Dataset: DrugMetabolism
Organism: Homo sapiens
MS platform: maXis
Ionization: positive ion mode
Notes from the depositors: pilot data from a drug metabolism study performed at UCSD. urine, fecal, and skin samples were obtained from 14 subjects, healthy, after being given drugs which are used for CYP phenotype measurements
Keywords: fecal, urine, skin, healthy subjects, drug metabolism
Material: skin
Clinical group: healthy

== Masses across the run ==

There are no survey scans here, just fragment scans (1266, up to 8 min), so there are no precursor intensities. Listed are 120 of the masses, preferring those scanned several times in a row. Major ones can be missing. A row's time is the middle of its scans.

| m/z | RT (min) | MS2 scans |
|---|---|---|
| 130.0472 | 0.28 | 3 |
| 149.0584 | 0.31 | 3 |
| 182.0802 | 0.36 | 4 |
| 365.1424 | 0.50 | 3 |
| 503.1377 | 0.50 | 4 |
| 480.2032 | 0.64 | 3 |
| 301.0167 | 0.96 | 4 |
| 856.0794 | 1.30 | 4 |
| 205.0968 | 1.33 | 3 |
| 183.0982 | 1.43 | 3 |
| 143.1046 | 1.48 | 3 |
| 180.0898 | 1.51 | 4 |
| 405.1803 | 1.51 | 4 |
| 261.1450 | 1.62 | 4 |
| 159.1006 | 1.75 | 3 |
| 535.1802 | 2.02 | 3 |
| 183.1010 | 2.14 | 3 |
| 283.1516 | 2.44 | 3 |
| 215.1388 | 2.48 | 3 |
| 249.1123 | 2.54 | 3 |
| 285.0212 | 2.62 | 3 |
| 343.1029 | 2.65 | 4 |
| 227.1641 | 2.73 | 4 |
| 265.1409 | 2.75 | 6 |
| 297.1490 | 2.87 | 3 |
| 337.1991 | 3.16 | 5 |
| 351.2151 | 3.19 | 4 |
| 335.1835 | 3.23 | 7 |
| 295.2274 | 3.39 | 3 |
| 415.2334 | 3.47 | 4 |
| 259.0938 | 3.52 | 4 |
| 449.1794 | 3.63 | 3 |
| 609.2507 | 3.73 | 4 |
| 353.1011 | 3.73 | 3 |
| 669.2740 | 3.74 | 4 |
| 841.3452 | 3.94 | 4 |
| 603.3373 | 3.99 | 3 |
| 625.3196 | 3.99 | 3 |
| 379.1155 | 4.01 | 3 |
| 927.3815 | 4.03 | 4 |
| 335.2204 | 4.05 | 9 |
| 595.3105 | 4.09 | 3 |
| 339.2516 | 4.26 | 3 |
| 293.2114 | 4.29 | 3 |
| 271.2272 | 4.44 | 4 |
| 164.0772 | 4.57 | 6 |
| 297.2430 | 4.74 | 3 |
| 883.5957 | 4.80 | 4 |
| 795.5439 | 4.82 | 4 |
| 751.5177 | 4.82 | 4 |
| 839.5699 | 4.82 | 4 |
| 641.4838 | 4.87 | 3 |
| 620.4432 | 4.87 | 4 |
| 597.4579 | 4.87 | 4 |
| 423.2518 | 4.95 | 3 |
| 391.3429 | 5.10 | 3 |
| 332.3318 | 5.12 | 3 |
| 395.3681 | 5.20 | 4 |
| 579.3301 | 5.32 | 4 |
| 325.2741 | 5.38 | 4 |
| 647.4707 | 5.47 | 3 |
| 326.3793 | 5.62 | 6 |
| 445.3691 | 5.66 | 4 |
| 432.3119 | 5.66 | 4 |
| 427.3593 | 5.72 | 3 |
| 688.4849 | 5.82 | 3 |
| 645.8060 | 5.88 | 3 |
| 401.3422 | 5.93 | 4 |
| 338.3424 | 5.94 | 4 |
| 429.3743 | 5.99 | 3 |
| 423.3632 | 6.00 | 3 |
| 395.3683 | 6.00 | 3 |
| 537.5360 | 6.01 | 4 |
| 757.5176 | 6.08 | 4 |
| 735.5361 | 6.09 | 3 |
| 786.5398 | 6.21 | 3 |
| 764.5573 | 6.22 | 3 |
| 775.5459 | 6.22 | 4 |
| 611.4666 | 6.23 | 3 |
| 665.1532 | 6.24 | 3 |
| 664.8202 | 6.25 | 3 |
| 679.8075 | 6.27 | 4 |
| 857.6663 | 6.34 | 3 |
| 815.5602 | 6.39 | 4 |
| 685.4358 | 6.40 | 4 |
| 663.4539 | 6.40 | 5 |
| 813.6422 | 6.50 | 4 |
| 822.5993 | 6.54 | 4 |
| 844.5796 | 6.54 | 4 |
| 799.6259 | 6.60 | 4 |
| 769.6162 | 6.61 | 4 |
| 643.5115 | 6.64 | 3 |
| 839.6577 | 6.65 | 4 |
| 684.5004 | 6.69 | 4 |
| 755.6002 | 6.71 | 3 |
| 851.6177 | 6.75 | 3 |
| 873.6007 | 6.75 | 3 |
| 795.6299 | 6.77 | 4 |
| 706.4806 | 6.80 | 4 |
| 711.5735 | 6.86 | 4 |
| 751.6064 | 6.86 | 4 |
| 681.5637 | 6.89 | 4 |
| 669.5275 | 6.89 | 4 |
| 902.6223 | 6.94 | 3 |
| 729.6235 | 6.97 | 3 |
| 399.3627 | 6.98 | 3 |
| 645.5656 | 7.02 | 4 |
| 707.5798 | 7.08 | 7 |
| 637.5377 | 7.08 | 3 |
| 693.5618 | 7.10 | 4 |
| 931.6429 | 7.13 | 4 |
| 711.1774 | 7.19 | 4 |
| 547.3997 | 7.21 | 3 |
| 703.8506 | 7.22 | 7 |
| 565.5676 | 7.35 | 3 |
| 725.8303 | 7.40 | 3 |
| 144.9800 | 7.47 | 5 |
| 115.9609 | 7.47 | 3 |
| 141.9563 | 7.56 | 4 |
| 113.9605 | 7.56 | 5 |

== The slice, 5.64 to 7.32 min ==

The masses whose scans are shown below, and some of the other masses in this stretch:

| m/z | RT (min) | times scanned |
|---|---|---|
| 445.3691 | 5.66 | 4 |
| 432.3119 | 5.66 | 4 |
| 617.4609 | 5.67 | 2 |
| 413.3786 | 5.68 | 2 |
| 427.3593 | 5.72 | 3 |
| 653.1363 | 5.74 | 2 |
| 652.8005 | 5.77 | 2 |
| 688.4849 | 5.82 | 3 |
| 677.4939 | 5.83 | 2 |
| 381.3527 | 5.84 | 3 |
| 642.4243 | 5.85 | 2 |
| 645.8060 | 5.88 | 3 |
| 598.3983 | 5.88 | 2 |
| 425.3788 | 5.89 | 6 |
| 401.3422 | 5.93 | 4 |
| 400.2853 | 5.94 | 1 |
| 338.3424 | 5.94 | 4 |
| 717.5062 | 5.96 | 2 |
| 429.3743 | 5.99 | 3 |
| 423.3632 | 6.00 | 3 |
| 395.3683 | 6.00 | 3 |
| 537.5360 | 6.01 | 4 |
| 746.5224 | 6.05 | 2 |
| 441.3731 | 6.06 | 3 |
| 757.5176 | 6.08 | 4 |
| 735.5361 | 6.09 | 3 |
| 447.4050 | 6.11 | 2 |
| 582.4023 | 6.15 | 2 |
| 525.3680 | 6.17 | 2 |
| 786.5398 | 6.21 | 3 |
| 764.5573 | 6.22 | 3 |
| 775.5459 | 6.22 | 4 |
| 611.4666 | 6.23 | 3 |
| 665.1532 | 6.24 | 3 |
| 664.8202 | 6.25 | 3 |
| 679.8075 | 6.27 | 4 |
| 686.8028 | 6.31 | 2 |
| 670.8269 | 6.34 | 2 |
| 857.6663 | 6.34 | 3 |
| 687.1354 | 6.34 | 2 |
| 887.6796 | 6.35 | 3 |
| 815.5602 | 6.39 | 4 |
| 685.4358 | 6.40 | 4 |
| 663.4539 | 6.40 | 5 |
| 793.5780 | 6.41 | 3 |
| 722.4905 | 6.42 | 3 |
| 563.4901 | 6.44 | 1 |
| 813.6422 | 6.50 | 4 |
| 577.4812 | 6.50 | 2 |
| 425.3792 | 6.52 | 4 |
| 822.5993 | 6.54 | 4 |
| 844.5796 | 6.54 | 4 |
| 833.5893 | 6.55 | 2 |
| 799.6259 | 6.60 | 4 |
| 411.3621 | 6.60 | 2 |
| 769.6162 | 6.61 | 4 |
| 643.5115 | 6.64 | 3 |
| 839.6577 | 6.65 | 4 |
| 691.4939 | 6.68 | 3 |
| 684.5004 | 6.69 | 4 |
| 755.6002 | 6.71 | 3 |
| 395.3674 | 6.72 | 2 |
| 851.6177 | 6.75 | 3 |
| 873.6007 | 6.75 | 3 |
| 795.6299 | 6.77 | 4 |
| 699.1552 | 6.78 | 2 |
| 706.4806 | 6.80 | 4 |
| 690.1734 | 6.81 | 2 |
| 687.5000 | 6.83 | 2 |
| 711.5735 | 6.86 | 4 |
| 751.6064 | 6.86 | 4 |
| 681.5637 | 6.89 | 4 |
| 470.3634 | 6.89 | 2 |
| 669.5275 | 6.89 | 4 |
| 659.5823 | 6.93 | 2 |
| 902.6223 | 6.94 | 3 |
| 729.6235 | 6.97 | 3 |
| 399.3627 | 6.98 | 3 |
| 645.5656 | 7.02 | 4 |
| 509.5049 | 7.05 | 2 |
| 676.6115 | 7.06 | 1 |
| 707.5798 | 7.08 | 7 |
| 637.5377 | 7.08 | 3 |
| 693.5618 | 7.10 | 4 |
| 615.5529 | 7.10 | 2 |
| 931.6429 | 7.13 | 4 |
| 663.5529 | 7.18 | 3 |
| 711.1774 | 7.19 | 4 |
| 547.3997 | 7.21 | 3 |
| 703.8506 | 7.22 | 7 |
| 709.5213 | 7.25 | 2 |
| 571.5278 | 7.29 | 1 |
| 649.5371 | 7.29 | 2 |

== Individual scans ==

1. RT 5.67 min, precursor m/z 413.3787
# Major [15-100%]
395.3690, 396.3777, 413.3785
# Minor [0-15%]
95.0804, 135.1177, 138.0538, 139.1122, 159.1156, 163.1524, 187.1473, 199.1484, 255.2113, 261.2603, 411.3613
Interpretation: Tentative composition C29H49O+.
Annotated peaks: 413.3785 C29H49O+ (precursor) | 395.3690 C29H47+ loss of H2O | 255.2113 C19H27+ | 199.1484 C15H19+ | 187.1473 C14H19+ | 159.1156 C12H15+ | 139.1122 C9H15O+ | 135.1177 C10H15+

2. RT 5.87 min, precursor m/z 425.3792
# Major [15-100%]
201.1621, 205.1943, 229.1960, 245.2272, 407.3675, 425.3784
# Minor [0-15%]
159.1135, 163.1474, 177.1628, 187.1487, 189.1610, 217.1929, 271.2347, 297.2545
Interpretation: Composition C30H49O+; not identified further.
Annotated peaks: 425.3784 C30H49O+ (precursor) | 407.3675 C30H47+ loss of H2O | 297.2545 C22H33+ | 245.2272 C18H29+ | 229.1960 C17H25+ | 217.1929 C16H25+ | 205.1943 C15H25+ | 201.1621 C15H21+ | 189.1610 C14H21+ | 187.1487 C14H19+ | 177.1628 C13H21+ | 163.1474 C12H19+

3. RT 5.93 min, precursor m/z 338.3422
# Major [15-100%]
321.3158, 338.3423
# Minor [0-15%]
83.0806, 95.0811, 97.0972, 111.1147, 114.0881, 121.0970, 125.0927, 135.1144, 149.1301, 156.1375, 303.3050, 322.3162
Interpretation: Likely formula C22H43NO ([M+H]+, ion C22H44NO+). Likely class: Fatty Acyls.
Annotated peaks: 338.3423 C22H44NO+ (precursor) | 321.3158 C22H41O+ loss of NH3 | 303.3050 C22H39+ loss of H2O + NH3 | 156.1375 C9H18NO+ | 149.1301 C11H17+ | 111.1147 C8H15+

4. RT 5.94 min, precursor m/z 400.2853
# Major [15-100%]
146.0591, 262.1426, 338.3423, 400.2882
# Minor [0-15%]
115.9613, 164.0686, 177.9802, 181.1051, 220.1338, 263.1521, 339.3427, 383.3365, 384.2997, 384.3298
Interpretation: Tentative composition C25H38NO3+.
Annotated peaks: 262.1426 C15H20NO3+ | 220.1338 C13H18NO2+ | 164.0686 C9H10NO2+ | 146.0591 C9H8NO+

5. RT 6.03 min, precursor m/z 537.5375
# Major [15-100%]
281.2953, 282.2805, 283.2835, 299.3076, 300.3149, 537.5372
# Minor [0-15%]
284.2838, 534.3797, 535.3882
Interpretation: Tentatively N-[2-(hexadecanoylamino)ethyl]hexadecanamide, CCCCCCCCCCCCCCCC(=O)NCCNC(=O)CCCCCCCCCCCCCCC or a related isomer (C34H68N2O2, [M+H]+). Likely class: Fatty Acyls.
Annotated peaks: 537.5372 C34H69N2O2+ (precursor) | 282.2805 C18H36NO+ | 281.2953 C18H37N2+

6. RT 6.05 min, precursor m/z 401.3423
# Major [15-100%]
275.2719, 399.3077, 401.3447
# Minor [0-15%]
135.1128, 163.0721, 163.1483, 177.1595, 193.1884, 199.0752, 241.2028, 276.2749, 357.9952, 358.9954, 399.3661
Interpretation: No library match. No formula scored well. Low-mass fragments fit 163.1483 C12H19+.

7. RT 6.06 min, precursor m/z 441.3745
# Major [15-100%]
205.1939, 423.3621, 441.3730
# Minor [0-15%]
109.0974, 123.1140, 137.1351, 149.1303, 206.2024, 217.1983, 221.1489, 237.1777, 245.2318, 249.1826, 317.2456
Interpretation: Composition C30H49O2+; not identified further.
Annotated peaks: 441.3730 C30H49O2+ (precursor) | 423.3621 C30H47O+ loss of H2O | 317.2456 C21H33O2+ | 249.1826 C16H25O2+ | 205.1939 C15H25+ | 149.1303 C11H17+

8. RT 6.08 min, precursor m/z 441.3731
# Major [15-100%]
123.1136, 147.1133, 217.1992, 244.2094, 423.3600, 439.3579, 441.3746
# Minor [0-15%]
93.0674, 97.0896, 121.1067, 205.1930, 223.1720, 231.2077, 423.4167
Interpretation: Composition C30H49O2+; not identified further.

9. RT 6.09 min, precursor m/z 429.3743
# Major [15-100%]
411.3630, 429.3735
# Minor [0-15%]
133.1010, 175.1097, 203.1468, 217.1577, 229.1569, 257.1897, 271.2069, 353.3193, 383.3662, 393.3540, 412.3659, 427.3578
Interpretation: Likely formula C29H48O2 ([M+H]+, ion C29H49O2+).
Possible structures for C29H48O2 [M+H]+ (probability): CCC(CCC(C)C1CCC2C3C(=O)C=C4CC(O)CCC4(C)C3CCC12C)C(C)C: 0.12 | CCC(CCC(C)C1CCC2C3C(C=O)=C4CC(O)CCC4(C)C3CCC12C)C(C)C: 0.08 | Stigmastane-3,6-dione, CCC(CCC(C)C1CCC2C3CC(=O)C4CC(=O)CCC4(C)C3CCC12C)C(C)C: 0.04 | not listed: 0.76
Annotated peaks: 429.3735 C29H49O2+ (precursor) | 411.3630 C29H47O+ loss of H2O | 393.3540 C29H45+ loss of 2 H2O | 383.3662 C28H47+ loss of CH2O2 | 353.3193 C26H41+ loss of C3H8O2 | 271.2069 C19H27O+ | 257.1897 C18H25O+ | 229.1569 C16H21O+ | 217.1577 C15H21O+ | 175.1097 C12H15O+ | 133.1010 C10H13+

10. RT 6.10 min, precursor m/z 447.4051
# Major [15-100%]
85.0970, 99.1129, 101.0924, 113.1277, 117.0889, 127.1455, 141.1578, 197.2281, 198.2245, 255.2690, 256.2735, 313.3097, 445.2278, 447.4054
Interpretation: Likely formula C26H54O5 ([M+H]+, ion C26H55O5+).

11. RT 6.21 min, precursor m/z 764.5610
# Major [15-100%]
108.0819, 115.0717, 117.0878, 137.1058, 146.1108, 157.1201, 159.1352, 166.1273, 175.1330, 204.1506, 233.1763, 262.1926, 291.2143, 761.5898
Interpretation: Tentative composition C42H79NNaO9+. This ion alone may not settle the call.
Annotated peaks: 291.2143 C15H31O5+ | 175.1330 C9H19O3+ | 157.1201 C9H17O2+ | 108.0819 C7H10N+

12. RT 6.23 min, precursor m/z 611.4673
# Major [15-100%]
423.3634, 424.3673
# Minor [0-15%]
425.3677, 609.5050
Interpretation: Likely formula C39H62O5 ([M+H]+, ion C39H63O5+). Likely class: Prenol lipids. A better scan would help confirm this.
Annotated peaks: 423.3634 C30H47O+

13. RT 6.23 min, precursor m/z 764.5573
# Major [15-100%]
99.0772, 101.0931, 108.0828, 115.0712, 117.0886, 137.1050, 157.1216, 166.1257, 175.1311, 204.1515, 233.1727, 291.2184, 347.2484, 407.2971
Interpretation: Composition C42H79NNaO9+; not identified further. This ion alone may not settle the call.

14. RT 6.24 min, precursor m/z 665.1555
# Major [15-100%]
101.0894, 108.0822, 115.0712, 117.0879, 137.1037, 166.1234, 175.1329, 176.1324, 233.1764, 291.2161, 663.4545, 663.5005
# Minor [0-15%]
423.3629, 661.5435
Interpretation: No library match. No formula scored well. Low-mass fragments fit 166.1234 C10H16NO+.

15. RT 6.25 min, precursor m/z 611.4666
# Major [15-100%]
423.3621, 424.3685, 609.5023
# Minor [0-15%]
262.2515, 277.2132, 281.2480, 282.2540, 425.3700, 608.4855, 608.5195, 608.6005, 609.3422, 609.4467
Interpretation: Likely formula C39H62O5 ([M+H]+, ion C39H63O5+). Likely class: Prenol lipids. A better scan would help confirm this.
Annotated peaks: 423.3621 C30H47O+ | 281.2480 C18H33O2+ | 277.2132 C18H29O2+

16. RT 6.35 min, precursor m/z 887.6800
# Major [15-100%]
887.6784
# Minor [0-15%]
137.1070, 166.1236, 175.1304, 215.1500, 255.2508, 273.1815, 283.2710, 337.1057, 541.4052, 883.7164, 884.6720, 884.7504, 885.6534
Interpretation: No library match. No formula scored well. Low-mass fragments fit 166.1236 C10H16NO+, 137.1070 C8H13N2+.

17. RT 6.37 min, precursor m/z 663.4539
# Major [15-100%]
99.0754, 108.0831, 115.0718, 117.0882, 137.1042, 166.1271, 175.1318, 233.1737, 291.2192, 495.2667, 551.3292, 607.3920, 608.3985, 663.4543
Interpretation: Composition C42H64O4P+; not identified further. A better scan would help confirm this.

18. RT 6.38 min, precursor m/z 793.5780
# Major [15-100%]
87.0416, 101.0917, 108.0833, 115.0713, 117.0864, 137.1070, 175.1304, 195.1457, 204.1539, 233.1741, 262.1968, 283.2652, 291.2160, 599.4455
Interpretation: Tentative composition C46H82O8P+. This ion alone may not settle the call. Much of the strong signal is not assigned to this ion.

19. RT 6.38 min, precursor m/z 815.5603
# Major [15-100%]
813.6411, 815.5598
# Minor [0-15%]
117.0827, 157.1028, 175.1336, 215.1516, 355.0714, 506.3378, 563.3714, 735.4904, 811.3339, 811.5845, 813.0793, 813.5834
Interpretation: Tentative composition C46H81NaO8P+. This ion alone may not settle the call.

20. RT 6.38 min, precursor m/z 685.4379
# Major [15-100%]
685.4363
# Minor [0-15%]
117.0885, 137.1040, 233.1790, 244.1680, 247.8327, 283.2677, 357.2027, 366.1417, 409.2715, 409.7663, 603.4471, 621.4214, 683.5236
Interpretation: Composition C42H63NaO4P+; not identified further. This ion alone may not settle the call.

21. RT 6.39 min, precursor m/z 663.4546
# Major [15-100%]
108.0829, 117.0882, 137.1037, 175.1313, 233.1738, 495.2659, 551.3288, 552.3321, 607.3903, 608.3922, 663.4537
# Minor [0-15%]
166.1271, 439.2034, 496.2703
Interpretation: Tentatively Tris(2,4-di-tert-butylphenyl)phosphate, CC(C)(C)c1ccc(OP(=O)(Oc2ccc(C(C)(C)C)cc2C(C)(C)C)Oc2ccc(C(C)(C)C)cc2C(C)(C)C)c(C(C)(C)C)c1 (C42H63O4P, [M+H]+).
Possible structures for C42H63O4P [M+H]+ (probability): Tris(2,4-di-tert-butylphenyl)phosphate, CC(C)(C)c1ccc(OP(=O)(Oc2ccc(C(C)(C)C)cc2C(C)(C)C)Oc2ccc(C(C)(C)C)cc2C(C)(C)C)c(C(C)(C)C)c1: 0.52 | tris(2,5-ditert-butylphenyl) phosphate, CC(C)(C)c1ccc(C(C)(C)C)c(OP(=O)(Oc2cc(C(C)(C)C)ccc2C(C)(C)C)Oc2cc(C(C)(C)C)ccc2C(C)(C)C)c1: 0.05 | tris(2,6-ditert-butylphenyl) phosphate, CC(C)(C)c1cccc(C(C)(C)C)c1OP(=O)(Oc1c(C(C)(C)C)cccc1C(C)(C)C)Oc1c(C(C)(C)C)cccc1C(C)(C)C: 0.05 | tris(3,5-ditert-butylphenyl) phosphate, CC(C)(C)c1cc(OP(=O)(Oc2cc(C(C)(C)C)cc(C(C)(C)C)c2)Oc2cc(C(C)(C)C)cc(C(C)(C)C)c2)cc(C(C)(C)C)c1: 0.04 | tris(3,4-ditert-butylphenyl) phosphate, CC(C)(C)c1ccc(OP(=O)(Oc2ccc(C(C)(C)C)c(C(C)(C)C)c2)Oc2ccc(C(C)(C)C)c(C(C)(C)C)c2)cc1C(C)(C)C: 0.04 | not listed: 0.30
Annotated peaks: 663.4537 C42H64O4P+ (precursor) | 607.3903 C38H56O4P+ loss of C4H8 | 551.3288 C34H48O4P+ | 495.2659 C30H40O4P+ | 439.2034 C26H32O4P+

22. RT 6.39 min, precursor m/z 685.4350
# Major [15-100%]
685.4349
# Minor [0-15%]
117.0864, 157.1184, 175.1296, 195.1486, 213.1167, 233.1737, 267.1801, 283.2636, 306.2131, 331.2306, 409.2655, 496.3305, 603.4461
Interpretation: Comes out with scan 21, and together they fit one molecule, C42H63O4P, as [M+H]+ there and [M+Na]+ here. So this ion is probably C42H63NaO4P+.

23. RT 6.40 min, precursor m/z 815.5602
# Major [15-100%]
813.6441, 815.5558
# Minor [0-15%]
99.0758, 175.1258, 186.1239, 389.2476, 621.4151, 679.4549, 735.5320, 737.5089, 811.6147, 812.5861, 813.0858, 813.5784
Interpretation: Tentative composition C46H81NaO8P+. This ion alone may not settle the call.

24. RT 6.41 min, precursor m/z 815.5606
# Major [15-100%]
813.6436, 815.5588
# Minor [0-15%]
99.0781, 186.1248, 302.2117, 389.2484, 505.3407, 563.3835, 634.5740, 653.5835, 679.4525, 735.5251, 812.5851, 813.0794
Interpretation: Tentative composition C46H81NaO8P+. This ion alone may not settle the call.

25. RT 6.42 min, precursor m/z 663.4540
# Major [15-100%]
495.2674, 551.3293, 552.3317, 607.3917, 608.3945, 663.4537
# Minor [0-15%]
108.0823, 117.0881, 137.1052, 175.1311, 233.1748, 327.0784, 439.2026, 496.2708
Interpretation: Level 3: C42H63O4P | [M+H]+ | Tris(2,4-di-tert-butylphenyl)phosphate or isomer | CC(C)(C)c1ccc(OP(=O)(Oc2ccc(C(C)(C)C)cc2C(C)(C)C)Oc2ccc(C(C)(C)C)cc2C(C)(C)C)c(C(C)(C)C)c1.
Annotated peaks: 663.4537 C42H64O4P+ (precursor) | 607.3917 C38H56O4P+ loss of C4H8 | 551.3293 C34H48O4P+ | 495.2674 C30H40O4P+ | 439.2026 C26H32O4P+

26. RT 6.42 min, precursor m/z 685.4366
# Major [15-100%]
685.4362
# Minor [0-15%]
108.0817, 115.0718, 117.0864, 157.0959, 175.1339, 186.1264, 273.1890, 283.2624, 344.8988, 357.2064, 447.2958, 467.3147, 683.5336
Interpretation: Comes out with scan 21, and together they fit one molecule, C42H63O4P, as [M+H]+ there and [M+Na]+ here. The ion is then C42H63NaO4P+.

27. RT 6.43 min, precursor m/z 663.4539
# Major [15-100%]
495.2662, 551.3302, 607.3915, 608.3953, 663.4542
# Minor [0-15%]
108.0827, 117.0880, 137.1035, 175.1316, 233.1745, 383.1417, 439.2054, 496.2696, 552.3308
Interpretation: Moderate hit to Tris(2,4-di-tert-butylphenyl)phosphate, CC(C)(C)c1ccc(OP(=O)(Oc2ccc(C(C)(C)C)cc2C(C)(C)C)Oc2ccc(C(C)(C)C)cc2C(C)(C)C)c(C(C)(C)C)c1; C42H63O4P as [M+H]+. The formula is firmer than the structure.
Annotated peaks: 663.4542 C42H64O4P+ (precursor) | 607.3915 C38H56O4P+ loss of C4H8 | 551.3302 C34H48O4P+ | 495.2662 C30H40O4P+ | 439.2054 C26H32O4P+ | 383.1417 C22H24O4P+

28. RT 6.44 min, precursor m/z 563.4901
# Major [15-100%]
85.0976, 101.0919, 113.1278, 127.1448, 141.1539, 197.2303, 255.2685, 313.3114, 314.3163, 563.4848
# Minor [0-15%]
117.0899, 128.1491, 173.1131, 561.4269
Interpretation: Tentative composition C32H67O7+. A better scan would help confirm this. Much of the strong signal is not assigned to this ion.

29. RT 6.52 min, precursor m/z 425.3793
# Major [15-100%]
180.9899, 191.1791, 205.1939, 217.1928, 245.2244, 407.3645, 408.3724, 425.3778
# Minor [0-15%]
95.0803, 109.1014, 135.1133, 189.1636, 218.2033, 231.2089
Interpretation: Composition C30H49O+; not identified further.
Annotated peaks: 425.3778 C30H49O+ (precursor) | 407.3645 C30H47+ loss of H2O | 245.2244 C18H29+ | 231.2089 C17H27+ | 217.1928 C16H25+ | 205.1939 C15H25+ | 191.1791 C14H23+ | 189.1636 C14H21+ | 109.1014 C8H13+

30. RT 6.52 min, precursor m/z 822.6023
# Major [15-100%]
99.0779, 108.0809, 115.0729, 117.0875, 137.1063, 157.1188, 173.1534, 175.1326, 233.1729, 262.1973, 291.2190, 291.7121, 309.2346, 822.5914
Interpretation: Tentative composition C47H85NO8P+.
Annotated peaks: 262.1973 C13H28NO4+ | 233.1729 C12H25O4+ | 175.1326 C9H19O3+ | 173.1534 C10H21O2+ | 108.0809 C7H10N+

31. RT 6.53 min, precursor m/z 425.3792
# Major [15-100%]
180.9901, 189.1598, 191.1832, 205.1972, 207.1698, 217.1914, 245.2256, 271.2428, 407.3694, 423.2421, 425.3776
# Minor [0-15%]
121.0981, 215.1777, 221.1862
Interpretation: Composition C30H49O+; not identified further.

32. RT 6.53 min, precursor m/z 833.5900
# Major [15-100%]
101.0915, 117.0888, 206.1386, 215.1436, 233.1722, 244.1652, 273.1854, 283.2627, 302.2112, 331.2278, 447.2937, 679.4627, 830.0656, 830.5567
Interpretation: A weak lead: PC 40:7, C48H82NO8P, [M+H]+. The selected precursor is its M+1 isotope peak.

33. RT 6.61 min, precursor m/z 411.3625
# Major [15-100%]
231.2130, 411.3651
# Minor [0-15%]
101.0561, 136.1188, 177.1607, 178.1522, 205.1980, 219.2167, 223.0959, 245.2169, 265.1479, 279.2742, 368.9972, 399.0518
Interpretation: Tentative composition C29H47O+. A better scan would help confirm this.

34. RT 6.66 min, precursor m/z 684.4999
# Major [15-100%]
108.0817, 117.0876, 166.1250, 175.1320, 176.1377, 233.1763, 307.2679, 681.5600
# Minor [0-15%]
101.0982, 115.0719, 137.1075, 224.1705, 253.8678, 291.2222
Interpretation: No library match. No formula scored well. Low-mass fragments fit 137.1075 C8H13N2+, 108.0817 C7H10N+.

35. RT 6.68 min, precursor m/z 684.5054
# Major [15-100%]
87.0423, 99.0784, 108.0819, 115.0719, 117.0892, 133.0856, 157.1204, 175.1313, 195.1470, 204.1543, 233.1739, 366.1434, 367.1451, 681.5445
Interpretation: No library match. No formula scored well. Low-mass fragments fit 108.0819 C7H10N+, 87.0423 C4H7O2+.

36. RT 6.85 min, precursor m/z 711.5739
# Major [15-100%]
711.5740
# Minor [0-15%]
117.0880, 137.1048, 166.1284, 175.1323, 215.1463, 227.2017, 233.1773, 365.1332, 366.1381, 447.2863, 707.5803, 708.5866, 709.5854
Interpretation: Tentative composition C42H79O8+. This ion alone may not settle the call.

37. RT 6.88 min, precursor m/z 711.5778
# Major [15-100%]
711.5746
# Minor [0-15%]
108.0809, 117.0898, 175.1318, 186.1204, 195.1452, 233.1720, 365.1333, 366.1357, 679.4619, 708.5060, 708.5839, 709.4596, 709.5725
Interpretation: Tentative composition C42H79O8+. This ion alone may not settle the call.

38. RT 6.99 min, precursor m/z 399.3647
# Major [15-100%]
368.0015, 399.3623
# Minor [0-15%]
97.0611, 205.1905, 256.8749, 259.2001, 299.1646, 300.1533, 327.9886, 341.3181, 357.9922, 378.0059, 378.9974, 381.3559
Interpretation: Tentative composition C28H47O+. A better scan would help confirm this.

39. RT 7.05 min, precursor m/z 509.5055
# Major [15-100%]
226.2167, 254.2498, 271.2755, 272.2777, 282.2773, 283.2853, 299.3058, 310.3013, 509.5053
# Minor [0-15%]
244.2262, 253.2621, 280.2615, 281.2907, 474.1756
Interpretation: [M+H]+ of C32H64N2O2; probably N-[2-(tetradecanoylamino)ethyl]hexadecanamide, CCCCCCCCCCCCCCCC(=O)NCCNC(=O)CCCCCCCCCCCCC or a near isomer. A better scan would help confirm this.
Annotated peaks: 509.5053 C32H65N2O2+ (precursor) | 299.3058 C18H39N2O+ | 282.2773 C18H36NO+ | 280.2615 C18H34NO+ | 271.2755 C16H35N2O+ | 253.2621 C16H33N2+ | 244.2262 C14H30NO2+ | 226.2167 C14H28NO+

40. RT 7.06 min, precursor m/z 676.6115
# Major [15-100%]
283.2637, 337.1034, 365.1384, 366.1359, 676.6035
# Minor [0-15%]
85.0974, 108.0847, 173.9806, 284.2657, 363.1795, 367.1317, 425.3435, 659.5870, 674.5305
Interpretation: Tentative composition C39H82NO7+.

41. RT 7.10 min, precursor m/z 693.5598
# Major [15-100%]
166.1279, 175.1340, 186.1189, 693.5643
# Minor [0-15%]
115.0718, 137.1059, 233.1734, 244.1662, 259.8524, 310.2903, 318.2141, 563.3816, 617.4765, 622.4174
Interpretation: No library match. No formula scored well.

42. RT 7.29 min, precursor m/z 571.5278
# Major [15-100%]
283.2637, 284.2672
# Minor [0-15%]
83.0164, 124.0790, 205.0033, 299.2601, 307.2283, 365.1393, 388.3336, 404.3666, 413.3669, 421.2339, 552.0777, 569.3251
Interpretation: Tentative composition C35H71O5+.
Possible structures for C35H70O5 [M+H]+ (probability): 2-[2-(2-tridecoxyethoxy)ethoxy]ethyl hexadecanoate, CCCCCCCCCCCCCCCC(=O)OCCOCCOCCOCCCCCCCCCCCCC: 0.15 | not listed: 0.85
Annotated peaks: 283.2637 C18H35O2+

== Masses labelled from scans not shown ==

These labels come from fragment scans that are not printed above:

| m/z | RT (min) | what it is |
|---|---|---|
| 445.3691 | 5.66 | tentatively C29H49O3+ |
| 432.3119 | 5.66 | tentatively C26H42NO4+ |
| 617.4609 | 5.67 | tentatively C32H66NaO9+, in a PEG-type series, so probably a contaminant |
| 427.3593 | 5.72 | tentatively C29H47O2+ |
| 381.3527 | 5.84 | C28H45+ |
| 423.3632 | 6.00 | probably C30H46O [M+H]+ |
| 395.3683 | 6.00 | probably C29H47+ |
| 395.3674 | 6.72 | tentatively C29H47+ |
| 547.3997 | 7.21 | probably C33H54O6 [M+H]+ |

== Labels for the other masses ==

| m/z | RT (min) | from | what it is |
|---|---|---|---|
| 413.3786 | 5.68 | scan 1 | tentatively C29H49O+ |
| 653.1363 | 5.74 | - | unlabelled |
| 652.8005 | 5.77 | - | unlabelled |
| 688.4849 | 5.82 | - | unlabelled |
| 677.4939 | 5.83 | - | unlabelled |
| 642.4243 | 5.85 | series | likely an ethoxylated polymer, one of a series 44.026 Da apart in neutral mass |
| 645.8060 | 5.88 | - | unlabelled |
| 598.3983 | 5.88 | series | likely an ethoxylated polymer, one of a series 44.026 Da apart in neutral mass |
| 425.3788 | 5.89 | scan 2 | C30H49O+ |
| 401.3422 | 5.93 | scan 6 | unlabelled |
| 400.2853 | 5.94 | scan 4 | tentatively C25H38NO3+ |
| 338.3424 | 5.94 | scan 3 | probably C22H43NO [M+H]+ |
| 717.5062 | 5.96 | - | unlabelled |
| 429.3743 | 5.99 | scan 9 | probably C29H48O2 [M+H]+ |
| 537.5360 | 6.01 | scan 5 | tentatively N-[2-(hexadecanoylamino)ethyl]hexadecanamide or an isomer, C34H68N2O2 [M+H]+, usually a lab contaminant |
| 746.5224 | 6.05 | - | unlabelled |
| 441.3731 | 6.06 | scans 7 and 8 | C30H49O2+ |
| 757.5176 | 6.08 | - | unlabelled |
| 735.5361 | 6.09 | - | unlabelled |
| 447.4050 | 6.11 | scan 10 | probably C26H54O5 [M+H]+ |
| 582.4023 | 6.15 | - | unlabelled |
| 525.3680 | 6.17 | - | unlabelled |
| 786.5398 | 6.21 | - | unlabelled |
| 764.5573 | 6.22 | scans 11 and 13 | tentatively C42H79NNaO9+ |
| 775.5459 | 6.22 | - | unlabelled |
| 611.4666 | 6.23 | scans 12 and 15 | probably C39H62O5 [M+H]+ |
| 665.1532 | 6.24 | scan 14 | unlabelled |
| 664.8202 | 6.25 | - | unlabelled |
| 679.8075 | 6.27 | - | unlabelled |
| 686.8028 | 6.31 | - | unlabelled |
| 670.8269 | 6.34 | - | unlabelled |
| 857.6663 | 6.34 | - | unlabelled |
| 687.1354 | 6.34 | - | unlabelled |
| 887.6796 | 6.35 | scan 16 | unlabelled |
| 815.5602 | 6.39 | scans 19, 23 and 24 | tentatively C46H81NaO8P+ |
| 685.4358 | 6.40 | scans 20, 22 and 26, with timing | probably [M+Na]+ of the molecule that gives 663.4539 (tentatively Tris(2,4-di-tert-butylphenyl)phosphate), usually a lab contaminant |
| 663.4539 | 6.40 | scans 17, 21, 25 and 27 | tentatively Tris(2,4-di-tert-butylphenyl)phosphate, C42H63O4P [M+H]+, usually a lab contaminant |
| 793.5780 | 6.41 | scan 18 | tentatively C46H82O8P+ (the spectrum may be mixed) |
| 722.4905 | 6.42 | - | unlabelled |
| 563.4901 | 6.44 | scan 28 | tentatively C32H67O7+ (the spectrum may be mixed) |
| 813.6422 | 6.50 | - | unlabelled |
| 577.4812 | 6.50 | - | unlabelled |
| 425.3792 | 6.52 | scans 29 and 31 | C30H49O+ |
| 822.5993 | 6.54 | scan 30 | tentatively C47H85NO8P+ |
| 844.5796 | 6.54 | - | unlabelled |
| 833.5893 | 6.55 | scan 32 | perhaps an isotope peak of C48H83NO8P+ |
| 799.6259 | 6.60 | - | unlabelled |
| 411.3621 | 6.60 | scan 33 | tentatively C29H47O+ |
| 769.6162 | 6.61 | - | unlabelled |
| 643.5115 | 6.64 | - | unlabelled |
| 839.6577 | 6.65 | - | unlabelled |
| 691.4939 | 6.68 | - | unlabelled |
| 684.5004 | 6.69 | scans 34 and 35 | unlabelled |
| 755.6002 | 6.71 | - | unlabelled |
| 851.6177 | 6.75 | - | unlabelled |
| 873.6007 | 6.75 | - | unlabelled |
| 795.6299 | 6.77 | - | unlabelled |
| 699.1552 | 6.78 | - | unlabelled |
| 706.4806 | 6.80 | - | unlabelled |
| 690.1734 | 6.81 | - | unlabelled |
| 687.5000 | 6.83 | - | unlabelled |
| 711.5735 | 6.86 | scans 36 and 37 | tentatively C42H79O8+ |
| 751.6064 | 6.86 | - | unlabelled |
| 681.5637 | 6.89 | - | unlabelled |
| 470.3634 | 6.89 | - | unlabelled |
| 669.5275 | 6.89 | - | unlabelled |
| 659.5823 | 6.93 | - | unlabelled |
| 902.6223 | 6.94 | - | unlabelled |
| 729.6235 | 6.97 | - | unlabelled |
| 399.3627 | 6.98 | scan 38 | tentatively C28H47O+ |
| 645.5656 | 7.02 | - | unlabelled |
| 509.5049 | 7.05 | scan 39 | likely N-[2-(tetradecanoylamino)ethyl]hexadecanamide or an isomer, C32H64N2O2 [M+H]+, usually a lab contaminant |
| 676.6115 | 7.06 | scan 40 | tentatively C39H82NO7+ |
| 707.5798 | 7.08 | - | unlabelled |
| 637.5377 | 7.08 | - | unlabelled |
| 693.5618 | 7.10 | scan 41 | unlabelled |
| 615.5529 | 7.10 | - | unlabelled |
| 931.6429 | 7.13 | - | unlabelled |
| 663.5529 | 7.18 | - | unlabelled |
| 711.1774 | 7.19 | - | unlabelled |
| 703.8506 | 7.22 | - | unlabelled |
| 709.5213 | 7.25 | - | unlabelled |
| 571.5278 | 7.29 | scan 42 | tentatively C35H71O5+ |
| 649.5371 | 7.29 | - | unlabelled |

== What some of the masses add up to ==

- At 6.40 min, 2 masses probably come from one molecule, tentatively Tris(2,4-di-tert-butylphenyl)phosphate (C42H63O4P), usually a lab contaminant: 663.4539 [M+H]+ and 685.4358 [M+Na]+.